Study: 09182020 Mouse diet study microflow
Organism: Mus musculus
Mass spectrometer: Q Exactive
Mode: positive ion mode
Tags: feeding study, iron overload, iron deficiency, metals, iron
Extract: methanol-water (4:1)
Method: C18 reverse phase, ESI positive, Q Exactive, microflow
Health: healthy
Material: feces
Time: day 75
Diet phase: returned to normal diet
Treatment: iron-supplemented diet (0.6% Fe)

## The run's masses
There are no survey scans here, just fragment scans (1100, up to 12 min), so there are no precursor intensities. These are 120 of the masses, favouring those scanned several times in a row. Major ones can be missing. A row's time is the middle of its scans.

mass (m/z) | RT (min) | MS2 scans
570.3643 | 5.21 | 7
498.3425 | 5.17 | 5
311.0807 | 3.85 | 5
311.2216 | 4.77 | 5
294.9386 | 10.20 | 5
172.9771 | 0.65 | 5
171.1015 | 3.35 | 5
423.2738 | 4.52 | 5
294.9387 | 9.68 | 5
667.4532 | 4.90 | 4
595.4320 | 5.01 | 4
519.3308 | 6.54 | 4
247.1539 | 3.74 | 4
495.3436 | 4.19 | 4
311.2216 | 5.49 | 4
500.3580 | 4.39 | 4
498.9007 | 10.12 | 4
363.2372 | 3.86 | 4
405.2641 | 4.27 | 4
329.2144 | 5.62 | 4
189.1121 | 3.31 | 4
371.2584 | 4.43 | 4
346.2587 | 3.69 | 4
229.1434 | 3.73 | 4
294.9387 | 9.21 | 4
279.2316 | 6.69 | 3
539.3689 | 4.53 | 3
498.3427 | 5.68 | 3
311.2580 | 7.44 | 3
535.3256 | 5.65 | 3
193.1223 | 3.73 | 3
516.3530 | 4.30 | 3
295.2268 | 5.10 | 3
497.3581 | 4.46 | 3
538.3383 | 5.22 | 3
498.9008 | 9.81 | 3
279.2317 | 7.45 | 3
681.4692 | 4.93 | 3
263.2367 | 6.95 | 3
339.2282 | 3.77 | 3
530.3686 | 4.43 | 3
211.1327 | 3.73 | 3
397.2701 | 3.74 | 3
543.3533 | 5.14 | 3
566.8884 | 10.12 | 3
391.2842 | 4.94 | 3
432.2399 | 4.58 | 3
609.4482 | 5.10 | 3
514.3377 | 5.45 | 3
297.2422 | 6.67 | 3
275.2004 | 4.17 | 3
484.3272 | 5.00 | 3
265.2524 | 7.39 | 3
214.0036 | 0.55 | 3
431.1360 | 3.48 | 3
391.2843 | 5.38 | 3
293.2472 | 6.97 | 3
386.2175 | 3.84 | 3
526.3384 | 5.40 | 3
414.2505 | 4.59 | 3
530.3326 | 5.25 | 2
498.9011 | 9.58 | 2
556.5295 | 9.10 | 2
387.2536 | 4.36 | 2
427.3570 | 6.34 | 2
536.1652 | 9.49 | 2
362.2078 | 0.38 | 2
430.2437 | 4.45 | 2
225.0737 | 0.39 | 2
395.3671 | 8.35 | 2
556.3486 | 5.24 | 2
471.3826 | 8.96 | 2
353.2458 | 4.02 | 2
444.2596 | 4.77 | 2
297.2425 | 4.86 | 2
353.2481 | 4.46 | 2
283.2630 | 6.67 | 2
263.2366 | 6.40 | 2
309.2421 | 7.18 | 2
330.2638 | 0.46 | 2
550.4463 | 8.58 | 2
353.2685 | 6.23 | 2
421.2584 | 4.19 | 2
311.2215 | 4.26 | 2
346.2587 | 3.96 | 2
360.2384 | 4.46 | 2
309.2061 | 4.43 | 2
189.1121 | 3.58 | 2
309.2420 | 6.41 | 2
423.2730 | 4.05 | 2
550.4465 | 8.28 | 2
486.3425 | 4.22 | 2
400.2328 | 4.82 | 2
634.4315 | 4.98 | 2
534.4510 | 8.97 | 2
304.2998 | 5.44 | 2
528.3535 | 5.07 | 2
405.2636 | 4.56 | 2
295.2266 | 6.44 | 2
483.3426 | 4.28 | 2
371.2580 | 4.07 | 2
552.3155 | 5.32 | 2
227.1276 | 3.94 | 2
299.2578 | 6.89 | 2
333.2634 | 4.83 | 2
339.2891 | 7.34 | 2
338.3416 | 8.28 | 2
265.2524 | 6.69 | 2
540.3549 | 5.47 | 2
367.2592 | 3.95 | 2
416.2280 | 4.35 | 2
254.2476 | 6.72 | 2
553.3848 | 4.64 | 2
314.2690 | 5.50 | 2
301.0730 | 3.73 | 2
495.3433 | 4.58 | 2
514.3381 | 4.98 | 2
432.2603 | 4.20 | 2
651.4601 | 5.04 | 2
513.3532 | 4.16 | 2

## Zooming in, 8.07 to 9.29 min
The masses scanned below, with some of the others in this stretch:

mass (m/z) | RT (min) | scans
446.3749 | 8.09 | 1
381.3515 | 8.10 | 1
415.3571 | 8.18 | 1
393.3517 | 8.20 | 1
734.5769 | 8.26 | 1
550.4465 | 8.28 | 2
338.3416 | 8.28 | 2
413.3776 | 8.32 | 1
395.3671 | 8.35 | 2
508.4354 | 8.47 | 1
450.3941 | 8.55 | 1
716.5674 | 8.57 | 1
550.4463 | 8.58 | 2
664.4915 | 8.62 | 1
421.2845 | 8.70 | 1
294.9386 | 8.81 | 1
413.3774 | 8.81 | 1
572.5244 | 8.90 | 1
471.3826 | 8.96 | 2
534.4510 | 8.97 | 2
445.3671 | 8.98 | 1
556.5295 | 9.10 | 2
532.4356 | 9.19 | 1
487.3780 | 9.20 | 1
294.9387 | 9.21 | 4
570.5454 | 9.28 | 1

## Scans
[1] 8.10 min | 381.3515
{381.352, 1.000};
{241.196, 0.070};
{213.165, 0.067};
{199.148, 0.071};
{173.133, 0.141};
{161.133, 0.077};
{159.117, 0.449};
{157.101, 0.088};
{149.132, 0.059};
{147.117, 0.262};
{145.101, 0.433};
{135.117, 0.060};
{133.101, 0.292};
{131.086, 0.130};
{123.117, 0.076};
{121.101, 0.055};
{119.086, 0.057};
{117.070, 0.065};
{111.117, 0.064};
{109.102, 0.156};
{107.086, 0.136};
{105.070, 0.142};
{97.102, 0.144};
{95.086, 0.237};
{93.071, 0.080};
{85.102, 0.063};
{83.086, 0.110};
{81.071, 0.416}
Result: Composition C28H45+; not identified further.
Assigned peaks:
- 381.352 C28H45+ (precursor)
- 241.196 C18H25+
- 213.165 C16H21+
- 199.148 C15H19+
- 173.133 C13H17+
- 161.133 C12H17+
- 159.117 C12H15+
- 157.101 C12H13+
- 149.132 C11H17+
- 147.117 C11H15+
- 145.101 C11H13+
- 131.086 C10H11+
- 123.117 C9H15+
- 119.086 C9H11+
- 117.070 C9H9+
- 111.117 C8H15+
- 109.102 C8H13+
- 107.086 C8H11+
- 105.070 C8H9+
- 97.102 C7H13+
- 95.086 C7H11+
- 93.071 C7H9+
- 85.102 C6H13+
- 83.086 C6H11+
- 81.071 C6H9+

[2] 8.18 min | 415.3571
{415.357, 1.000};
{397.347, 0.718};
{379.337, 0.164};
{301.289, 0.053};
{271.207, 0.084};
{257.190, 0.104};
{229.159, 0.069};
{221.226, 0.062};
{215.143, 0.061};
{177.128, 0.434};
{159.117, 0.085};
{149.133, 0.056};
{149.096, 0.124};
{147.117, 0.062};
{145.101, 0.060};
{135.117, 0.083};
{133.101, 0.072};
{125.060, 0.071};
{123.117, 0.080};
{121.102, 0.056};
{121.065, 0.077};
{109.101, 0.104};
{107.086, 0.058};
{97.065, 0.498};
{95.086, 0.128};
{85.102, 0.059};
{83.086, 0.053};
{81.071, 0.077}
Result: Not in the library, but it fragments like 7alpha-Hydroxy-4-cholesten-3-one (CC(C)CCCC(C)C1CCC2C3C(O)C=C4CC(=O)CCC4(C)C3CCC12C) offset by +14.0157 = +CH2. Likely C28H46O2, observed as [M+H]+. Likely change: one more CH2 (methylated form or homolog). Treat the relationship as a lead only.
Assigned peaks:
- 415.357 C28H47O2+ (precursor)
- 397.347 C28H45O+ (loss of H2O)
- 379.337 C28H43+ (loss of 2 H2O)
- 301.289 C22H37+
- 271.207 C19H27O+
- 257.190 C18H25O+
- 229.159 C16H21O+
- 221.226 C16H29+
- 215.143 C15H19O+
- 177.128 C12H17O+
- 159.117 C12H15+
- 149.133 C11H17+
- 149.096 C10H13O+
- 147.117 C11H15+
- 145.101 C11H13+
- 125.060 C7H9O2+
- 123.117 C9H15+
- 121.065 C8H9O+
- 109.101 C8H13+
- 97.065 C6H9O+
- 95.086 C7H11+
- 85.102 C6H13+
- 83.086 C6H11+
- 81.071 C6H9+

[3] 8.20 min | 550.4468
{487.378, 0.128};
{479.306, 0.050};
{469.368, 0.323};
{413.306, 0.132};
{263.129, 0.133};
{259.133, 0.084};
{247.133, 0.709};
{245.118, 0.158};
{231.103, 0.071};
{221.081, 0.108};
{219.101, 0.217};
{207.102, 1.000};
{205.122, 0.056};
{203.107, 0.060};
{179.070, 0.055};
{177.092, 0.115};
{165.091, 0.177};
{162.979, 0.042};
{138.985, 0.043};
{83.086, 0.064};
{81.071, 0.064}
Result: Likely formula C33H56O5 ([M+NH4]+, ion C33H60NO5+). This scan alone may not settle the call.
Assigned peaks:
- 487.378 C31H51O4+
- 469.368 C31H49O3+
- 263.129 C15H19O4+
- 259.133 C16H19O3+
- 247.133 C15H19O3+
- 245.118 C15H17O3+
- 231.103 C14H15O3+
- 221.081 C12H13O4+
- 219.101 C13H15O3+
- 207.102 C12H15O3+
- 205.122 C13H17O2+
- 203.107 C13H15O2+
- 179.070 C10H11O3+
- 177.092 C11H13O2+
- 165.091 C10H13O2+
- 83.086 C6H11+
- 81.071 C6H9+

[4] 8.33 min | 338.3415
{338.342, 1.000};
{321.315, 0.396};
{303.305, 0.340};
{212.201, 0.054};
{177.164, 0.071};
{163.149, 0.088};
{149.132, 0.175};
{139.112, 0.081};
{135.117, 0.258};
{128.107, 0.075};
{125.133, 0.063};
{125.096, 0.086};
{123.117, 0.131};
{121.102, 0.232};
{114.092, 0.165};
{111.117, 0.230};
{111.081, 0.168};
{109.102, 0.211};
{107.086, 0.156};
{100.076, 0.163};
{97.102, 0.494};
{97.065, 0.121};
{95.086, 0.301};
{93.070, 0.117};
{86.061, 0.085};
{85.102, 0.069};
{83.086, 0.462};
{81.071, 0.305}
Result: Likely formula C22H43NO ([M+H]+, ion C22H44NO+).
Assigned peaks:
- 338.342 C22H44NO+ (precursor)
- 321.315 C22H41O+ (loss of NH3)
- 303.305 C22H39+ (loss of H2O + NH3)
- 212.201 C13H26NO+
- 177.164 C13H21+
- 163.149 C12H19+
- 149.132 C11H17+
- 139.112 C9H15O+
- 128.107 C7H14NO+
- 125.133 C9H17+
- 125.096 C8H13O+
- 123.117 C9H15+
- 114.092 C6H12NO+
- 111.117 C8H15+
- 111.081 C7H11O+
- 109.102 C8H13+
- 107.086 C8H11+
- 100.076 C5H10NO+
- 97.102 C7H13+
- 97.065 C6H9O+
- 95.086 C7H11+
- 93.070 C7H9+
- 86.061 C4H8NO+
- 85.102 C6H13+
- 83.086 C6H11+
- 81.071 C6H9+

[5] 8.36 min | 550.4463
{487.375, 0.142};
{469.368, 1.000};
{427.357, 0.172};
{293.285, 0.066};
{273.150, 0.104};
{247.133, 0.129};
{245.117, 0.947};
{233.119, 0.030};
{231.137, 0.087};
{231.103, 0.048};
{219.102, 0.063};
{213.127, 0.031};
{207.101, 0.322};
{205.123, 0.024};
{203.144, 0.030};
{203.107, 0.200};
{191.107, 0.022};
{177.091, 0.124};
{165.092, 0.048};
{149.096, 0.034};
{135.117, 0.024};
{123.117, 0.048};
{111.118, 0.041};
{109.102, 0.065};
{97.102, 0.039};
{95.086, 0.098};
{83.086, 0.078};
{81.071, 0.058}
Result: Likely formula C33H56O5 ([M+NH4]+, ion C33H60NO5+).
Assigned peaks:
- 469.368 C31H49O3+
- 293.285 C20H37O+
- 273.150 C17H21O3+
- 247.133 C15H19O3+
- 245.117 C15H17O3+
- 219.102 C13H15O3+
- 207.101 C12H15O3+
- 203.107 C13H15O2+
- 177.091 C11H13O2+
- 165.092 C10H13O2+
- 123.117 C9H15+
- 111.118 C8H15+
- 109.102 C8H13+
- 95.086 C7H11+
- 83.086 C6H11+
- 81.071 C6H9+

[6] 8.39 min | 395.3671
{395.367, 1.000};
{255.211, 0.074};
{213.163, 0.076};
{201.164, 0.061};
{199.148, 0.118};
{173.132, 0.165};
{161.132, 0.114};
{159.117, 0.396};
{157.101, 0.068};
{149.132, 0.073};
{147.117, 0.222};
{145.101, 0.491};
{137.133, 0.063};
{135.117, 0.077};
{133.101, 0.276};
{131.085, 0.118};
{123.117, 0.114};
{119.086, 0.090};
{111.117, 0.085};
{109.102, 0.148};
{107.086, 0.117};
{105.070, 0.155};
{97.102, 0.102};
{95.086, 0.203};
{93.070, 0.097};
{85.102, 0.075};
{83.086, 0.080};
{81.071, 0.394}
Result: Best ion formula, uncertain: C29H47+.
Possible structures (probability):
- Ikshusterol, CCC(CCC(C)C1CCC2C3C(O)C=C4CC(O)CCC4(C)C3CCC12C)C(C)C as [M+H-2H2O]+, p=0.19
- Stigmast-4-ene-3,6-diol, CCC(CCC(C)C1CCC2C3CC(O)C4=CC(O)CCC4(C)C3CCC12C)C(C)C as [M+H-2H2O]+, p=0.04
- CCC(CCC(C)C1CCC2C3C=CC4=CC=CCC4(C)C3CCC12C)C(C)C as [M+H]+, p=0.04
- not listed, p=0.73
Assigned peaks:
- 395.367 C29H47+ (precursor)
- 255.211 C19H27+
- 213.163 C16H21+
- 201.164 C15H21+
- 199.148 C15H19+
- 173.132 C13H17+
- 161.132 C12H17+
- 159.117 C12H15+
- 157.101 C12H13+
- 149.132 C11H17+
- 147.117 C11H15+
- 145.101 C11H13+
- 137.133 C10H17+
- 131.085 C10H11+
- 123.117 C9H15+
- 119.086 C9H11+
- 111.117 C8H15+
- 109.102 C8H13+
- 107.086 C8H11+
- 105.070 C8H9+
- 97.102 C7H13+
- 95.086 C7H11+
- 93.070 C7H9+
- 85.102 C6H13+
- 83.086 C6H11+
- 81.071 C6H9+

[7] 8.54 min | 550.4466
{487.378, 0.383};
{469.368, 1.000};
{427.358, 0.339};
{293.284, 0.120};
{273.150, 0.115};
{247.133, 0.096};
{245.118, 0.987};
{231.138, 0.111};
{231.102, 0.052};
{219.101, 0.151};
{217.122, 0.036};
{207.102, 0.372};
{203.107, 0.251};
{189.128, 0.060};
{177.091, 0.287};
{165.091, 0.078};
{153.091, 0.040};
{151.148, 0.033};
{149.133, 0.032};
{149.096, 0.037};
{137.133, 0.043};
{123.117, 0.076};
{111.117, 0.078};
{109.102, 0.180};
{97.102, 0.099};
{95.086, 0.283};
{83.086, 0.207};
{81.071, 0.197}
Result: Likely formula C33H56O5 ([M+NH4]+, ion C33H60NO5+).
Assigned peaks:
- 487.378 C31H51O4+
- 469.368 C31H49O3+
- 293.284 C20H37O+
- 273.150 C17H21O3+
- 247.133 C15H19O3+
- 245.118 C15H17O3+
- 231.138 C15H19O2+
- 231.102 C14H15O3+
- 219.101 C13H15O3+
- 207.102 C12H15O3+
- 203.107 C13H15O2+
- 189.128 C13H17O+
- 177.091 C11H13O2+
- 165.091 C10H13O2+
- 137.133 C10H17+
- 123.117 C9H15+
- 111.117 C8H15+
- 109.102 C8H13+
- 97.102 C7H13+
- 95.086 C7H11+
- 83.086 C6H11+
- 81.071 C6H9+

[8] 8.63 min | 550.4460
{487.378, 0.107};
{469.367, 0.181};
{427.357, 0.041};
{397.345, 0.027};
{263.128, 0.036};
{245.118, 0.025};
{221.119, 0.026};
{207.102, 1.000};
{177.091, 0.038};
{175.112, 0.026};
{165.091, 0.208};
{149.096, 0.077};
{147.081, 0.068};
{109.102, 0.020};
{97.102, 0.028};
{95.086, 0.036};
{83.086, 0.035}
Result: Likely formula C33H56O5 ([M+NH4]+, ion C33H60NO5+). Class: Prenol lipids.
Assigned peaks:
- 207.102 C12H15O3+
- 165.091 C10H13O2+
- 149.096 C10H13O+
- 147.081 C10H11O+

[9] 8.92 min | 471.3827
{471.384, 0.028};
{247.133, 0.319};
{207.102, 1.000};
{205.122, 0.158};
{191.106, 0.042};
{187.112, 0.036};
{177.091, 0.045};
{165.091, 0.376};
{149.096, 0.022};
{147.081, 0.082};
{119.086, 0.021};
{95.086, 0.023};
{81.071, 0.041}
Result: Composition C31H51O3+; not identified further.
Assigned peaks:
- 471.384 C31H51O3+ (precursor)
- 247.133 C15H19O3+
- 207.102 C12H15O3+
- 205.122 C13H17O2+
- 177.091 C11H13O2+
- 165.091 C10H13O2+
- 147.081 C10H11O+
- 81.071 C6H9+

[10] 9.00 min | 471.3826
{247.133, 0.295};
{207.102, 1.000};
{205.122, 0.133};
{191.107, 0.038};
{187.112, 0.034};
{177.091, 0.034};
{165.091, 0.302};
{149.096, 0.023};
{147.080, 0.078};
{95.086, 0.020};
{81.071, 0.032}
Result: Composition C31H51O3+; not identified further.
Assigned peaks:
- 247.133 C15H19O3+
- 207.102 C12H15O3+
- 205.122 C13H17O2+
- 165.091 C10H13O2+
- 147.080 C10H11O+

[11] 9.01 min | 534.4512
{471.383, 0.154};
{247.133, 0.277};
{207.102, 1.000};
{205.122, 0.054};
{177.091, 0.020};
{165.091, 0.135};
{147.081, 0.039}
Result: Composition C33H60NO4+; not identified further.
Assigned peaks:
- 471.383 C31H51O3+
- 247.133 C15H19O3+
- 207.102 C12H15O3+
- 205.122 C13H17O2+
- 165.091 C10H13O2+

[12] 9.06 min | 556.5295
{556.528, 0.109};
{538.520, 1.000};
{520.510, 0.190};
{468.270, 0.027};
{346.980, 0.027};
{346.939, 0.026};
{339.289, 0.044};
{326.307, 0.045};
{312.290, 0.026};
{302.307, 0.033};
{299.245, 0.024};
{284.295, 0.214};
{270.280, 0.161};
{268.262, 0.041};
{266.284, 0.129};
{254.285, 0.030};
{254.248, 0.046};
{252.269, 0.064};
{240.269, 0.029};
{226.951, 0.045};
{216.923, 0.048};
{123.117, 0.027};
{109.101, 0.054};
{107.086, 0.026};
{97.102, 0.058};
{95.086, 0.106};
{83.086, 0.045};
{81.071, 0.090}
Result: Likely formula C34H69NO4 ([M+H]+, ion C34H70NO4+).
Assigned peaks:
- 556.528 C34H70NO4+ (precursor)
- 538.520 C34H68NO3+ (loss of H2O)
- 520.510 C34H66NO2+ (loss of 2 H2O)
- 326.307 C20H40NO2+
- 284.295 C18H38NO+
- 270.280 C17H36NO+
- 266.284 C18H36N+
- 254.248 C16H32NO+
- 252.269 C17H34N+
- 109.101 C8H13+
- 97.102 C7H13+
- 95.086 C7H11+
- 83.086 C6H11+
- 81.071 C6H9+

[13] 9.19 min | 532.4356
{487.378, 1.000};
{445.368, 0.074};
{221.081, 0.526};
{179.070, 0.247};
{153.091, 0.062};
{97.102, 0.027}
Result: Composition C33H58NO4+; not identified further.
Assigned peaks:
- 487.378 C31H51O4+ (loss of C2H7N)
- 445.368 C29H49O3+ (loss of C4H9NO)
- 221.081 C12H13O4+
- 179.070 C10H11O3+
- 153.091 C9H13O2+

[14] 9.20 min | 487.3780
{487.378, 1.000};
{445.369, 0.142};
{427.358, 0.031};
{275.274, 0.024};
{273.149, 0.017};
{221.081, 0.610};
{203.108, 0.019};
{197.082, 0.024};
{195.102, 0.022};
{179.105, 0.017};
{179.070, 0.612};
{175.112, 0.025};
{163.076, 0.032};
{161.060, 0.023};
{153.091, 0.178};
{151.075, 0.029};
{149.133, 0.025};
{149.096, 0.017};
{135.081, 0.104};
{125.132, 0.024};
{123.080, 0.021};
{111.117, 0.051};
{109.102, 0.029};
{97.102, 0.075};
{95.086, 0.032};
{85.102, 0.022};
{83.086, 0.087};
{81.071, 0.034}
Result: Composition C31H51O4+; not identified further. Class: Prenol lipids.
Assigned peaks:
- 487.378 C31H51O4+ (precursor)
- 445.369 C29H49O3+ (loss of C2H2O)
- 427.358 C29H47O2+ (loss of C2H4O2)
- 221.081 C12H13O4+
- 179.070 C10H11O3+
- 175.112 C12H15O+
- 163.076 C10H11O2+
- 153.091 C9H13O2+
- 151.075 C9H11O2+
- 149.133 C11H17+
- 135.081 C9H11O+
- 125.132 C9H17+
- 111.117 C8H15+
- 109.102 C8H13+
- 97.102 C7H13+
- 95.086 C7H11+
- 83.086 C6H11+
- 81.071 C6H9+

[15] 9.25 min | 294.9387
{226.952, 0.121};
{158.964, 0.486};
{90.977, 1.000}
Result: Reads as salt cluster ion.

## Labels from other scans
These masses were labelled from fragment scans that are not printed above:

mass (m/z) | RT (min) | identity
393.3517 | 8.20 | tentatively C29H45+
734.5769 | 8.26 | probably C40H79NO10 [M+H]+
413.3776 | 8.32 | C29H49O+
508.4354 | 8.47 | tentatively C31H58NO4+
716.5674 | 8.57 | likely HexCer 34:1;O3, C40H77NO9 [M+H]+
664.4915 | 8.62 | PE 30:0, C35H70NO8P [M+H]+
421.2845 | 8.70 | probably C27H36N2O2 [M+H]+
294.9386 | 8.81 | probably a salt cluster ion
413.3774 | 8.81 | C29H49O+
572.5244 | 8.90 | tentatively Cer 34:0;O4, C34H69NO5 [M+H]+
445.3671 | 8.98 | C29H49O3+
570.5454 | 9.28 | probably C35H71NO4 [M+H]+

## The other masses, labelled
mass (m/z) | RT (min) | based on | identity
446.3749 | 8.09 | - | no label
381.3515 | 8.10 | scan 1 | C28H45+
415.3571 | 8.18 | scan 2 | probably C28H46O2 [M+H]+
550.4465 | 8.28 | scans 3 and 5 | probably C33H56O5 [M+NH4]+
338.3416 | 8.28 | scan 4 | probably C22H43NO [M+H]+
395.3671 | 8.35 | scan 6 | tentatively C29H47+
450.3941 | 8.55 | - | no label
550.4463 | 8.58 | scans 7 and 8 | probably C33H56O5 [M+NH4]+
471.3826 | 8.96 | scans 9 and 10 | C31H51O3+
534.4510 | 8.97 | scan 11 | C33H60NO4+
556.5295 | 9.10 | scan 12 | probably C34H69NO4 [M+H]+
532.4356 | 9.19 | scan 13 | C33H58NO4+
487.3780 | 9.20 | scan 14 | C31H51O4+
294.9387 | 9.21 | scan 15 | probably a salt cluster ion